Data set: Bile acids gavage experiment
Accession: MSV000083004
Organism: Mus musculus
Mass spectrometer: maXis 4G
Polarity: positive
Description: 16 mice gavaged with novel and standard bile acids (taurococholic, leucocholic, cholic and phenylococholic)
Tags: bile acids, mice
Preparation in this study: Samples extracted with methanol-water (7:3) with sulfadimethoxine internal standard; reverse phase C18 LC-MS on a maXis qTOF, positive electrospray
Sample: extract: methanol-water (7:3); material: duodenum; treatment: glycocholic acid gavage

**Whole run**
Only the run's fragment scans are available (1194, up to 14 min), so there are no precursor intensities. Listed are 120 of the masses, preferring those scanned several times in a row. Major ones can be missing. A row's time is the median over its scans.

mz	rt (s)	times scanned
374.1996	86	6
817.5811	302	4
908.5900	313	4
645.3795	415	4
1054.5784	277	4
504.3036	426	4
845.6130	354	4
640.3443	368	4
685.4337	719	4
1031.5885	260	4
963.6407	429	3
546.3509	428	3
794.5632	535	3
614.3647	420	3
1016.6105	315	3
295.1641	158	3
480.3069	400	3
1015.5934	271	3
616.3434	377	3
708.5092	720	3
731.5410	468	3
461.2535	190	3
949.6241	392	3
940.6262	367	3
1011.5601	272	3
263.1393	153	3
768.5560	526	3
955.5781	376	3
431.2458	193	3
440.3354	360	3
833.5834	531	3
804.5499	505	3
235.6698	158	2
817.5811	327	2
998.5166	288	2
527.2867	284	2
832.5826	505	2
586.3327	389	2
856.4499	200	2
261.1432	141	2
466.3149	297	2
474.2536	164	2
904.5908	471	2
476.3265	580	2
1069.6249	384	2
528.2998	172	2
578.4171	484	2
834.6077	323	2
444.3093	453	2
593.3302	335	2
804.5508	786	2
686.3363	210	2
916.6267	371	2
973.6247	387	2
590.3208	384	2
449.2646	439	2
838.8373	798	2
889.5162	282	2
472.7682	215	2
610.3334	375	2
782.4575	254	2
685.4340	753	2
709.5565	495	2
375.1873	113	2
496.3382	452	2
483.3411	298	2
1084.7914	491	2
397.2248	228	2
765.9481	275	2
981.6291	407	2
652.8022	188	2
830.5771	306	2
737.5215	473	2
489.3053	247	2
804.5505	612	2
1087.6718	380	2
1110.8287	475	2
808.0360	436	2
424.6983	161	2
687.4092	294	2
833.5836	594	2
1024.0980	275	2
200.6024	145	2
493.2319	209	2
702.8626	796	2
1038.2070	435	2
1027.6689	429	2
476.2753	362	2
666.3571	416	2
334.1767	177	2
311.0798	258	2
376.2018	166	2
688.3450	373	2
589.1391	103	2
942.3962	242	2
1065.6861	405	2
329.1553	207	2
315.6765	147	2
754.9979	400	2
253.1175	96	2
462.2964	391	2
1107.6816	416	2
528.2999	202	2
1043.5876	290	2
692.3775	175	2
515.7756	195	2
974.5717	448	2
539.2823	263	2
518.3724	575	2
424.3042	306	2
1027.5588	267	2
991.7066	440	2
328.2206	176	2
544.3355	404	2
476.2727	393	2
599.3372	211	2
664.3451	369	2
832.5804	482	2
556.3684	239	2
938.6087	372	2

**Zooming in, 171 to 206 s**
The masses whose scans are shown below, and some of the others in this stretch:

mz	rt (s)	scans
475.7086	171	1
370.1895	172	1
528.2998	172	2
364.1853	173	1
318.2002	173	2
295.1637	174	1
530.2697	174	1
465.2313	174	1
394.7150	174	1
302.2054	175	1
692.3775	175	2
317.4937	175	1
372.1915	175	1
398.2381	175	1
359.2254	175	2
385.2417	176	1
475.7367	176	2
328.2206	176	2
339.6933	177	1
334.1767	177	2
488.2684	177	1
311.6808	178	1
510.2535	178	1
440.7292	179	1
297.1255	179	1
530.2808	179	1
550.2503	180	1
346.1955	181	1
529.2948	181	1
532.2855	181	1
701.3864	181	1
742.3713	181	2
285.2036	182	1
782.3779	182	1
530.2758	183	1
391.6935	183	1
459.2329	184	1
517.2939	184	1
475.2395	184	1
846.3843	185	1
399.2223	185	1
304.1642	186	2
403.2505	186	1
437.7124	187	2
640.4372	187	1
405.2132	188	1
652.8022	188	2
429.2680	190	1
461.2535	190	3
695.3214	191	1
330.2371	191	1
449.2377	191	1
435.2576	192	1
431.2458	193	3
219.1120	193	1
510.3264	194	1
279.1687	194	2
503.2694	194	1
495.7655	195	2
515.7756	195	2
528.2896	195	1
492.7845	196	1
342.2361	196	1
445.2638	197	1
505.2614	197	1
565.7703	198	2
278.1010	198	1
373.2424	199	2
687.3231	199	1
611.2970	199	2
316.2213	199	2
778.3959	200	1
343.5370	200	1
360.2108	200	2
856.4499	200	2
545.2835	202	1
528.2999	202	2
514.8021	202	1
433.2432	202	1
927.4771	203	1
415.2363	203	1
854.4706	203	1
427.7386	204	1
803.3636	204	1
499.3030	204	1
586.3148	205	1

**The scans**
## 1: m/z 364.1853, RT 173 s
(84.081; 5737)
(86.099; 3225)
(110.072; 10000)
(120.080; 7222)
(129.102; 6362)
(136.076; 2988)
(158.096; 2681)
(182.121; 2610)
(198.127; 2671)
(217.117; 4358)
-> Best ion formula, uncertain: C18H26N3O5+.
Candidates for C18H25N3O5 [M+H]+, with the chance of each: Phe-Thr-Pro, CC(O)C(NC(=O)C(N)Cc1ccccc1)C(=O)N1CCCC1C(=O)O 0.08; CC(=O)NCCCCC(NC(=O)CNC(=O)Cc1ccccc1)C(=O)O 0.06; none of these 0.86
Peaks: 198.127 = C14H16N+; 158.096 = C11H12N+; 136.076 = C8H10NO+; 129.102 = C6H13N2O+; 120.080 = C8H10N+; 84.081 = C5H10N+

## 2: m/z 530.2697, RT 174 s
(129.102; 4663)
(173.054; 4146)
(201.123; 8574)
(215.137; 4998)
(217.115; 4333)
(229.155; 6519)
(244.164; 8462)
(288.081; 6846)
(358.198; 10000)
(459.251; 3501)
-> Fragments with one fitting formula: 129.102 C6H13N2O+.

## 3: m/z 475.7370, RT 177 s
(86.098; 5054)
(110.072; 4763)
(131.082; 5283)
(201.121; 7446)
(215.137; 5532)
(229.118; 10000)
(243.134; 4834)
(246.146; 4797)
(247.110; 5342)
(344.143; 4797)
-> Fragments with one fitting formula: 131.082 C5H11N2O2+.

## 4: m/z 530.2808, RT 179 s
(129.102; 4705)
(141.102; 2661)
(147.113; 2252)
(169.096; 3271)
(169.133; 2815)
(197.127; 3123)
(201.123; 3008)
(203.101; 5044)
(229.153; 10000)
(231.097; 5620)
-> C23H40N5O9+; most likely C23H39N5O9 as [M+H]+. No structure assigned. Class: Polypeptides. A better scan would help confirm this.
Peaks: 231.097 = C9H15N2O5+; 201.123 = C9H17N2O3+; 197.127 = C8H15N5O+•; 169.133 = C9H17N2O+; 169.096 = C8H13N2O2+; 147.113 = C6H15N2O2+; 141.102 = C7H13N2O+; 129.102 = C6H13N2O+

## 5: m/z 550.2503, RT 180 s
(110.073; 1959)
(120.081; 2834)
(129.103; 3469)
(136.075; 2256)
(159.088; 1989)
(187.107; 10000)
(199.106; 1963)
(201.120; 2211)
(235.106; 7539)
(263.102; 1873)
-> C25H36N5O9+; most likely C25H35N5O9 as [M+H]+. No structure assigned. Class: Polypeptides. A better scan would help confirm this.
Candidates for C25H35N5O9 [M+H]+, with the chance of each: CC(NC(=O)C1CCCN1C(=O)C(NC(=O)C(Cc1ccccc1)NC(=O)C(N)CC(=O)O)C(C)O)C(=O)O (in silico) 0.17; none of these 0.83
Peaks: 263.102 = C13H15N2O4+; 199.106 = C7H13N5O2+•; 187.107 = C8H15N2O3+; 159.088 = C5H11N4O2+; 136.075 = C8H10NO+; 120.081 = C8H10N+

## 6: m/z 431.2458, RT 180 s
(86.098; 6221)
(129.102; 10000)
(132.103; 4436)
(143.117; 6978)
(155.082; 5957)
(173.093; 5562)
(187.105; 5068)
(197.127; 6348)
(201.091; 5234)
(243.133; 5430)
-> Fragments with one fitting formula: 155.082 C7H11N2O2+.

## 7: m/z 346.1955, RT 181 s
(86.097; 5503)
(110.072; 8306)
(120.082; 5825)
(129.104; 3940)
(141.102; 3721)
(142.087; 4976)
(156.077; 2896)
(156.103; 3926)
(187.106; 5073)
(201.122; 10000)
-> Best ion formula, uncertain: C15H28N3O6+.
Candidates for C15H27N3O6 [M+H]+, with the chance of each: Leu-Asp-Val, CC(C)CC(N)C(=O)NC(CC(=O)O)C(=O)NC(C(=O)O)C(C)C 0.13; Asp-Ile-Val, CCC(C)C(NC(=O)C(N)CC(=O)O)C(=O)NC(C(=O)O)C(C)C 0.10; Asp-Val-Leu, CC(C)CC(NC(=O)C(NC(=O)C(N)CC(=O)O)C(C)C)C(=O)O 0.09; Val-Asp-Ile, CCC(C)C(NC(=O)C(CC(=O)O)NC(=O)C(N)C(C)C)C(=O)O 0.08; Asp-Leu-Val, CC(C)CC(NC(=O)C(N)CC(=O)O)C(=O)NC(C(=O)O)C(C)C 0.06; none of these 0.54
Peaks: 201.122 = C9H17N2O3+; 156.077 = C6H10N3O2+; 142.087 = C7H12NO2+; 141.102 = C7H13N2O+; 86.097 = C5H12N+

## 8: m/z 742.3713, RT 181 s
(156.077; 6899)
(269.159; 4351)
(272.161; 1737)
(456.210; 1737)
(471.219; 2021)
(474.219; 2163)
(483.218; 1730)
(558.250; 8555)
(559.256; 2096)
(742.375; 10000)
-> Not annotated.

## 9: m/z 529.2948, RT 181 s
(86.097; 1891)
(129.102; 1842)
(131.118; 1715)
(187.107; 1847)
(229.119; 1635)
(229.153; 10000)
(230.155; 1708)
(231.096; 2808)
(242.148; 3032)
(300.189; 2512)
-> Fragments with one fitting formula: 131.118 C6H15N2O+.

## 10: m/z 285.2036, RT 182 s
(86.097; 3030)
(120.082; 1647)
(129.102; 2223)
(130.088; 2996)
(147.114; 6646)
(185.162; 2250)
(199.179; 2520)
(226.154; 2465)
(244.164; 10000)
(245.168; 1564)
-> No annotation.

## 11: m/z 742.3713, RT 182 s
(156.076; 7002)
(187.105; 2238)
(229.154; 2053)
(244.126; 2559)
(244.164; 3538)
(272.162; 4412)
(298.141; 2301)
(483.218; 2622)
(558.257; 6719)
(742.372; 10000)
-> Fragments with one fitting formula: 156.076 C6H10N3O2+.

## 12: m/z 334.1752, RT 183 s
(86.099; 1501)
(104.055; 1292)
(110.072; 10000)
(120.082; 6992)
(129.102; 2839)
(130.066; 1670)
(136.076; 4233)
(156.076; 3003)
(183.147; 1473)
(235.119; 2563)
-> Best ion formula, uncertain: C17H24N3O4+. Another ion of the same compound would help confirm this.
Peaks: 235.119 = C13H17NO3+•; 156.076 = C6H10N3O2+; 136.076 = C8H10NO+; 130.066 = C9H8N+; 129.102 = C6H13N2O+; 120.082 = C8H10N+; 110.072 = C5H8N3+

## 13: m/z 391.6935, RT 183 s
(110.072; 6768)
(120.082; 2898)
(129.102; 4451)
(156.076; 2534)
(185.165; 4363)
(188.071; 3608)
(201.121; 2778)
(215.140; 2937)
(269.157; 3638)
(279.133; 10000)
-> Fragments with one fitting formula: 156.076 C6H10N3O2+.

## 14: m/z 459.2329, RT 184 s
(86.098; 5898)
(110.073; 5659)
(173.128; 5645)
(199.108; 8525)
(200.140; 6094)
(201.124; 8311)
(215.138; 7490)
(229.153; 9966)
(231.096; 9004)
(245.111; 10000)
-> No annotation.

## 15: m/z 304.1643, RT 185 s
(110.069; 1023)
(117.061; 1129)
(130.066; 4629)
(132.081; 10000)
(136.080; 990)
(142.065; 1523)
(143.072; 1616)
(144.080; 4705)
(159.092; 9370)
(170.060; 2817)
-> [M+H]+ of C16H21N3O3; a weak lead is tryptophylvaline, CC(C)C(NC(=O)C(N)Cc1c[nH]c2ccccc12)C(=O)O or something close to it.
Peaks: 170.060 = C11H8NO+; 159.092 = C10H11N2+; 144.080 = C10H10N+; 143.072 = C10H9N+•; 142.065 = C10H8N+; 132.081 = C9H10N+

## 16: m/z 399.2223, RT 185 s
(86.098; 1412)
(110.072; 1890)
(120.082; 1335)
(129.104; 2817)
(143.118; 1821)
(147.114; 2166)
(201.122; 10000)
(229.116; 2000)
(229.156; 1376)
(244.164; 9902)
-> Fragments with one fitting formula: 143.118 C7H15N2O+.

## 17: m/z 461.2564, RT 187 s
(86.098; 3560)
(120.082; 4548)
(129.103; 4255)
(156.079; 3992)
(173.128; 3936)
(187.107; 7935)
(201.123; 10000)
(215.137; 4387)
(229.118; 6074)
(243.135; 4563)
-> Fragments with one fitting formula: 129.103 C6H13N2O+.

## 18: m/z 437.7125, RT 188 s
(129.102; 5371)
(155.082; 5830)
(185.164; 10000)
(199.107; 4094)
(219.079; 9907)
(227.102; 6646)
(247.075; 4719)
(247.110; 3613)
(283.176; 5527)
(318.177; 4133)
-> Fragments with one fitting formula: 155.082 C7H11N2O2+.

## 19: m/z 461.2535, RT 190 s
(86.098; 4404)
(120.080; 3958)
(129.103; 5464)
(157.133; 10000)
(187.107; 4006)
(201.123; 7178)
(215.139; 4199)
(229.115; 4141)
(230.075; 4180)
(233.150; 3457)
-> Fragments with one fitting formula: 120.080 C8H10N+.

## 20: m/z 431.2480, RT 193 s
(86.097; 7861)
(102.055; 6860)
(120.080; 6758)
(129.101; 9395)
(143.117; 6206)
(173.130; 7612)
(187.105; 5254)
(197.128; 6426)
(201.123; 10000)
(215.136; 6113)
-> C19H35N4O7+; most likely C19H34N4O7 as [M+H]+. No structure assigned. A better scan would help confirm this.
Peaks: 201.123 = C9H17N2O3+; 197.128 = C10H17N2O2+; 143.117 = C7H15N2O+; 129.101 = C6H13N2O+; 102.055 = C4H8NO2+; 86.097 = C5H12N+

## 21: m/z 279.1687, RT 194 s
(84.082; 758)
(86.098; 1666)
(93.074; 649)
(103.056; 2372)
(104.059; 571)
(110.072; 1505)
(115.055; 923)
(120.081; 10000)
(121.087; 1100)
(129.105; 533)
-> [M+H]+ of C15H22N2O3; a weak lead is Phenylalanylisoleucine, CCC(C)C(NC(=O)C(N)Cc1ccccc1)C(=O)O or something close to it. Class: Carboxylic acids and derivatives.
Candidates for C15H22N2O3 [M+H]+, with the chance of each: Phenylalanylisoleucine, CCC(C)C(NC(=O)C(N)Cc1ccccc1)C(=O)O 0.13; H-Phe-Leu-OH, CC(C)CC(NC(=O)C(N)Cc1ccccc1)C(=O)O 0.05; none of these 0.82
Peaks: 120.081 = C8H10N+; 115.055 = C9H7+

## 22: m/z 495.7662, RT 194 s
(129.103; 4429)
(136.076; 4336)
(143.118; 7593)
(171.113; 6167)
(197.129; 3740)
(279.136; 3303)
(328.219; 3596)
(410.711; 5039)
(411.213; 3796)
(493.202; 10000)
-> Fragments with one fitting formula: 143.118 C7H15N2O+, 136.076 C8H10NO+, 129.103 C6H13N2O+.

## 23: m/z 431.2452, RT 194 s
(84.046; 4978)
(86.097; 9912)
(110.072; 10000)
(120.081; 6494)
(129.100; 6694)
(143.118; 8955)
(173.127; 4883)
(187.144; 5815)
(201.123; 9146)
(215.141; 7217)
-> Fragments with one fitting formula: 143.118 C7H15N2O+, 120.081 C8H10N+.

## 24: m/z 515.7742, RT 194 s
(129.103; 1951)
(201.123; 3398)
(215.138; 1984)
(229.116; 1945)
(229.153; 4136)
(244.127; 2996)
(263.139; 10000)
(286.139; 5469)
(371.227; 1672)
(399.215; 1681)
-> Fragments with one fitting formula: 129.103 C6H13N2O+.

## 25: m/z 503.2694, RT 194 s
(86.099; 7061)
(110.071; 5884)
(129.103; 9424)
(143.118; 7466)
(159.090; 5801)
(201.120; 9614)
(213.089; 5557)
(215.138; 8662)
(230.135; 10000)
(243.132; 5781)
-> Fragments with one fitting formula: 129.103 C6H13N2O+.

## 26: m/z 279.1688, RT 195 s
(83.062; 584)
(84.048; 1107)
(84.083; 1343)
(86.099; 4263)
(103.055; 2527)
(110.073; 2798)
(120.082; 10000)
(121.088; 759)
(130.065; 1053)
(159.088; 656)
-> Composition C15H23N2O3+; not identified further.

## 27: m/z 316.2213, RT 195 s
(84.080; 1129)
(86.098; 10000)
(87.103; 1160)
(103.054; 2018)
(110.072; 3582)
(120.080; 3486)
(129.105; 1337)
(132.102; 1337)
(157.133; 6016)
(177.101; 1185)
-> Best ion formula, uncertain: C15H30N3O4+. A better scan would help confirm this.
Peaks: 157.133 = C8H17N2O+; 132.102 = C6H14NO2+; 120.080 = C8H10N+; 103.054 = C8H7+; 84.080 = C5H10N+

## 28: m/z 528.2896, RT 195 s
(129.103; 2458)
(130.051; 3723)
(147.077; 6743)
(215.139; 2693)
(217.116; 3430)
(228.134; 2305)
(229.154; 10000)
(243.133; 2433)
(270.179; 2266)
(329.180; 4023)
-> Fragments with one fitting formula: 147.077 C5H11N2O3+.

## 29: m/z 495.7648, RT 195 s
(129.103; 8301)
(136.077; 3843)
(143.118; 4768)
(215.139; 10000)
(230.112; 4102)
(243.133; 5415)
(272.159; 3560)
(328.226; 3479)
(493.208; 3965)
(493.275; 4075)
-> Fragments with one fitting formula: 129.103 C6H13N2O+.

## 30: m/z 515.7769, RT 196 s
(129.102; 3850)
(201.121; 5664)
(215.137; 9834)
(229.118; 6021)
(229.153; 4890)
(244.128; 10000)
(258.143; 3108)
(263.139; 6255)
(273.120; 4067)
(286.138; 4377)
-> Fragments with one fitting formula: 129.102 C6H13N2O+.

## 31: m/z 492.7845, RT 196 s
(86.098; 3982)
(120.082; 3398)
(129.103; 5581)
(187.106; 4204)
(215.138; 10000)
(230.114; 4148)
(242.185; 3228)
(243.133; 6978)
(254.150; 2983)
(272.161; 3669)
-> Fragments with one fitting formula: 129.103 C6H13N2O+.

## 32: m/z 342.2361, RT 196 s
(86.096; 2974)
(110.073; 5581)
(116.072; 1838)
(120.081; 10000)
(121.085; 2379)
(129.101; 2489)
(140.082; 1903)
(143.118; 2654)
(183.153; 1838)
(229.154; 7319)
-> Best ion formula, uncertain: C17H32N3O4+. A better scan would help confirm this.
Candidates for C17H31N3O4 [M+H]+, with the chance of each: diprotin A, CCC(C)C(N)C(=O)N1CCCC1C(=O)NC(C(=O)O)C(C)CC 0.17; Ile-Leu-Pro, CCC(C)C(N)C(=O)NC(CC(C)C)C(=O)N1CCCC1C(=O)O 0.04; Leu-Pro-Ile, CCC(C)C(NC(=O)C1CCCN1C(=O)C(N)CC(C)C)C(=O)O 0.04; Leu-Leu-Pro, CC(C)CC(N)C(=O)NC(CC(C)C)C(=O)N1CCCC1C(=O)O 0.04; Ile-Pro-Leu, CCC(C)C(N)C(=O)N1CCCC1C(=O)NC(CC(C)C)C(=O)O 0.04; none of these 0.67
Peaks: 229.154 = C11H21N2O3+; 143.118 = C7H15N2O+; 140.082 = C6H10N3O+; 120.081 = C8H10N+; 86.096 = C5H12N+

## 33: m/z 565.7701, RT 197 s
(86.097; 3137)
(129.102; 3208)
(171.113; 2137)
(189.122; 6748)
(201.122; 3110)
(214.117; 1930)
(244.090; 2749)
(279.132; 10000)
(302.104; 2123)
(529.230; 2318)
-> Fragments with one fitting formula: 129.102 C6H13N2O+, 86.097 C5H12N+.

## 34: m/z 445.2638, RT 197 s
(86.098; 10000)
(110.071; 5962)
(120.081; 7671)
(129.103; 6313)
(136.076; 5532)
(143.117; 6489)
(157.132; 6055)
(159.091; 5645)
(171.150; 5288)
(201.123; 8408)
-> C20H37N4O7+; most likely C20H36N4O7 as [M+H]+. No structure assigned. A better scan would help confirm this.
Peaks: 201.123 = C9H17N2O3+; 159.091 = C10H11N2+; 143.117 = C7H15N2O+; 136.076 = C8H10NO+; 129.103 = C6H13N2O+; 120.081 = C8H10N+; 110.071 = C5H8N3+

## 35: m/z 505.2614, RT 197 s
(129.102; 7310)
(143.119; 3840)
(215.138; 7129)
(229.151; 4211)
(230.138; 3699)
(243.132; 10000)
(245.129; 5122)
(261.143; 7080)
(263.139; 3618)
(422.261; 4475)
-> Fragments with one fitting formula: 143.119 C7H15N2O+.

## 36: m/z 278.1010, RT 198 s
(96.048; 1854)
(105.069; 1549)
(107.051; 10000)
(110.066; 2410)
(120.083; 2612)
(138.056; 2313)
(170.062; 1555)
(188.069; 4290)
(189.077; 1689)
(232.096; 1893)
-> Best ion formula, uncertain: C14H16NO5+. Much of the strong signal is not assigned to this ion.

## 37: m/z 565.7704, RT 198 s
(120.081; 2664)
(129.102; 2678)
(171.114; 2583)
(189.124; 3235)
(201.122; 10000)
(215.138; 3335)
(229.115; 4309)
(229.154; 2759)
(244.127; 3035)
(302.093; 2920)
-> Fragments with one fitting formula: 129.102 C6H13N2O+, 120.081 C8H10N+.

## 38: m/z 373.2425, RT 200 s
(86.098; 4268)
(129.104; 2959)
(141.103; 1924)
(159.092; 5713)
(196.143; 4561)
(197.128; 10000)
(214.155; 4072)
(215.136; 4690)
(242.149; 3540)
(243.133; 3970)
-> Best ion formula, uncertain: C17H33N4O5+.
Candidates for C17H32N4O5 [M+H]+, with the chance of each: Leu-Gln-Leu, CC(C)CC(N)C(=O)NC(CCC(N)=O)C(=O)NC(CC(C)C)C(=O)O 0.05; Gln-Ile-Ile, CCC(C)C(NC(=O)C(NC(=O)C(N)CCC(N)=O)C(C)CC)C(=O)O 0.05; Leu-Gln-Ile, CCC(C)C(NC(=O)C(CCC(N)=O)NC(=O)C(N)CC(C)C)C(=O)O 0.05; Gln-Ile-Leu, CCC(C)C(NC(=O)C(N)CCC(N)=O)C(=O)NC(CC(C)C)C(=O)O 0.04; none of these 0.81
Peaks: 243.133 = C11H19N2O4+; 242.149 = C11H20N3O3+; 214.155 = C10H20N3O2+; 197.128 = C10H17N2O2+; 196.143 = C10H18N3O+; 159.092 = C10H11N2+; 141.103 = C7H13N2O+

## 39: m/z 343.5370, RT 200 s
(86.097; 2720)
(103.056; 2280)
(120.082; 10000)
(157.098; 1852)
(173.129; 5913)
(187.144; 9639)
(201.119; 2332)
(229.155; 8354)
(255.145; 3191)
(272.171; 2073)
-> Fragments with one fitting formula: 86.097 C5H12N+.

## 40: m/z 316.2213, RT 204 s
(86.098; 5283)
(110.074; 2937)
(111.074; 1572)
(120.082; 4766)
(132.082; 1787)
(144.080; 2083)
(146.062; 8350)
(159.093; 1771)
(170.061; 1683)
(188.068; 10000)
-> Best ion formula, uncertain: C15H30N3O4+. A better scan would help confirm this. Much of the strong signal is not assigned to this ion.

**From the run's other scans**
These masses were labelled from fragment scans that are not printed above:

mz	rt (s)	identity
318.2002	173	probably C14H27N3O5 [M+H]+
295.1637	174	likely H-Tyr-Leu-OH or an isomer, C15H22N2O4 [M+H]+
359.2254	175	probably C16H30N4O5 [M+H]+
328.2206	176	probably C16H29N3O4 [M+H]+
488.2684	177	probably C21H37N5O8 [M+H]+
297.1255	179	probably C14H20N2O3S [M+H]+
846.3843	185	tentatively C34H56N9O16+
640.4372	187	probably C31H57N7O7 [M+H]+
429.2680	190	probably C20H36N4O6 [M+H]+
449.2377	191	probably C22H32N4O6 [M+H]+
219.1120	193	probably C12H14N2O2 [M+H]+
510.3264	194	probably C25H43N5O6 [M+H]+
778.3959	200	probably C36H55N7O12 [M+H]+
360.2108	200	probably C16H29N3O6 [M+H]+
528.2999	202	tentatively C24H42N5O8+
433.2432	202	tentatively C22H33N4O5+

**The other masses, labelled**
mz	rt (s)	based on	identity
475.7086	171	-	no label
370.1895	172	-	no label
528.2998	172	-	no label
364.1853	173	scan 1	tentatively C18H26N3O5+
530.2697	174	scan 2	no label
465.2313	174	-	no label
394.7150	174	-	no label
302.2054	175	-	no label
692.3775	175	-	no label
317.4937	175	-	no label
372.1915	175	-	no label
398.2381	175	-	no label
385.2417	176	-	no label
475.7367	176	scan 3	no label
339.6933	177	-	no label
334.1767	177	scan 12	tentatively C17H24N3O4+
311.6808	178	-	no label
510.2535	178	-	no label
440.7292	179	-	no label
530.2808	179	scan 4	probably C23H39N5O9 [M+H]+
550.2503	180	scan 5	probably C25H35N5O9 [M+H]+
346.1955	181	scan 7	tentatively C15H28N3O6+
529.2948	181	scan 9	no label
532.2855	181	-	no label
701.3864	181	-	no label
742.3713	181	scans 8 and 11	no label
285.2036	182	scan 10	no label
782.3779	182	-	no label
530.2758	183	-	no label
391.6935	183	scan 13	no label
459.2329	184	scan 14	no label
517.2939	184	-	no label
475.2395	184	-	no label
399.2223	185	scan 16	no label
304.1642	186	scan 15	tentatively tryptophylvaline or an isomer, C16H21N3O3 [M+H]+
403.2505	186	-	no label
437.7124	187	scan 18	no label
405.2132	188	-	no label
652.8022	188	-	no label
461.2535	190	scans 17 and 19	no label
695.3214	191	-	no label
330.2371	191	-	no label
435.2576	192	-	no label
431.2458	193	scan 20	probably C19H34N4O7 [M+H]+
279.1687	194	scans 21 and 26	tentatively Phenylalanylisoleucine or an isomer, C15H22N2O3 [M+H]+
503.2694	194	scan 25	no label
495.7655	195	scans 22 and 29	no label
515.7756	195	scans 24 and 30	no label
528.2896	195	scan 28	no label
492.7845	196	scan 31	no label
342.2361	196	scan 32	tentatively C17H32N3O4+
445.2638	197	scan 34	probably C20H36N4O7 [M+H]+
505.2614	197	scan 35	no label
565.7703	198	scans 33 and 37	no label
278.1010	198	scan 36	tentatively C14H16NO5+ (the spectrum may be mixed)
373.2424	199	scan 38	tentatively C17H33N4O5+
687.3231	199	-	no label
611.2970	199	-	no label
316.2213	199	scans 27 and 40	tentatively C15H30N3O4+
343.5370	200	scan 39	no label
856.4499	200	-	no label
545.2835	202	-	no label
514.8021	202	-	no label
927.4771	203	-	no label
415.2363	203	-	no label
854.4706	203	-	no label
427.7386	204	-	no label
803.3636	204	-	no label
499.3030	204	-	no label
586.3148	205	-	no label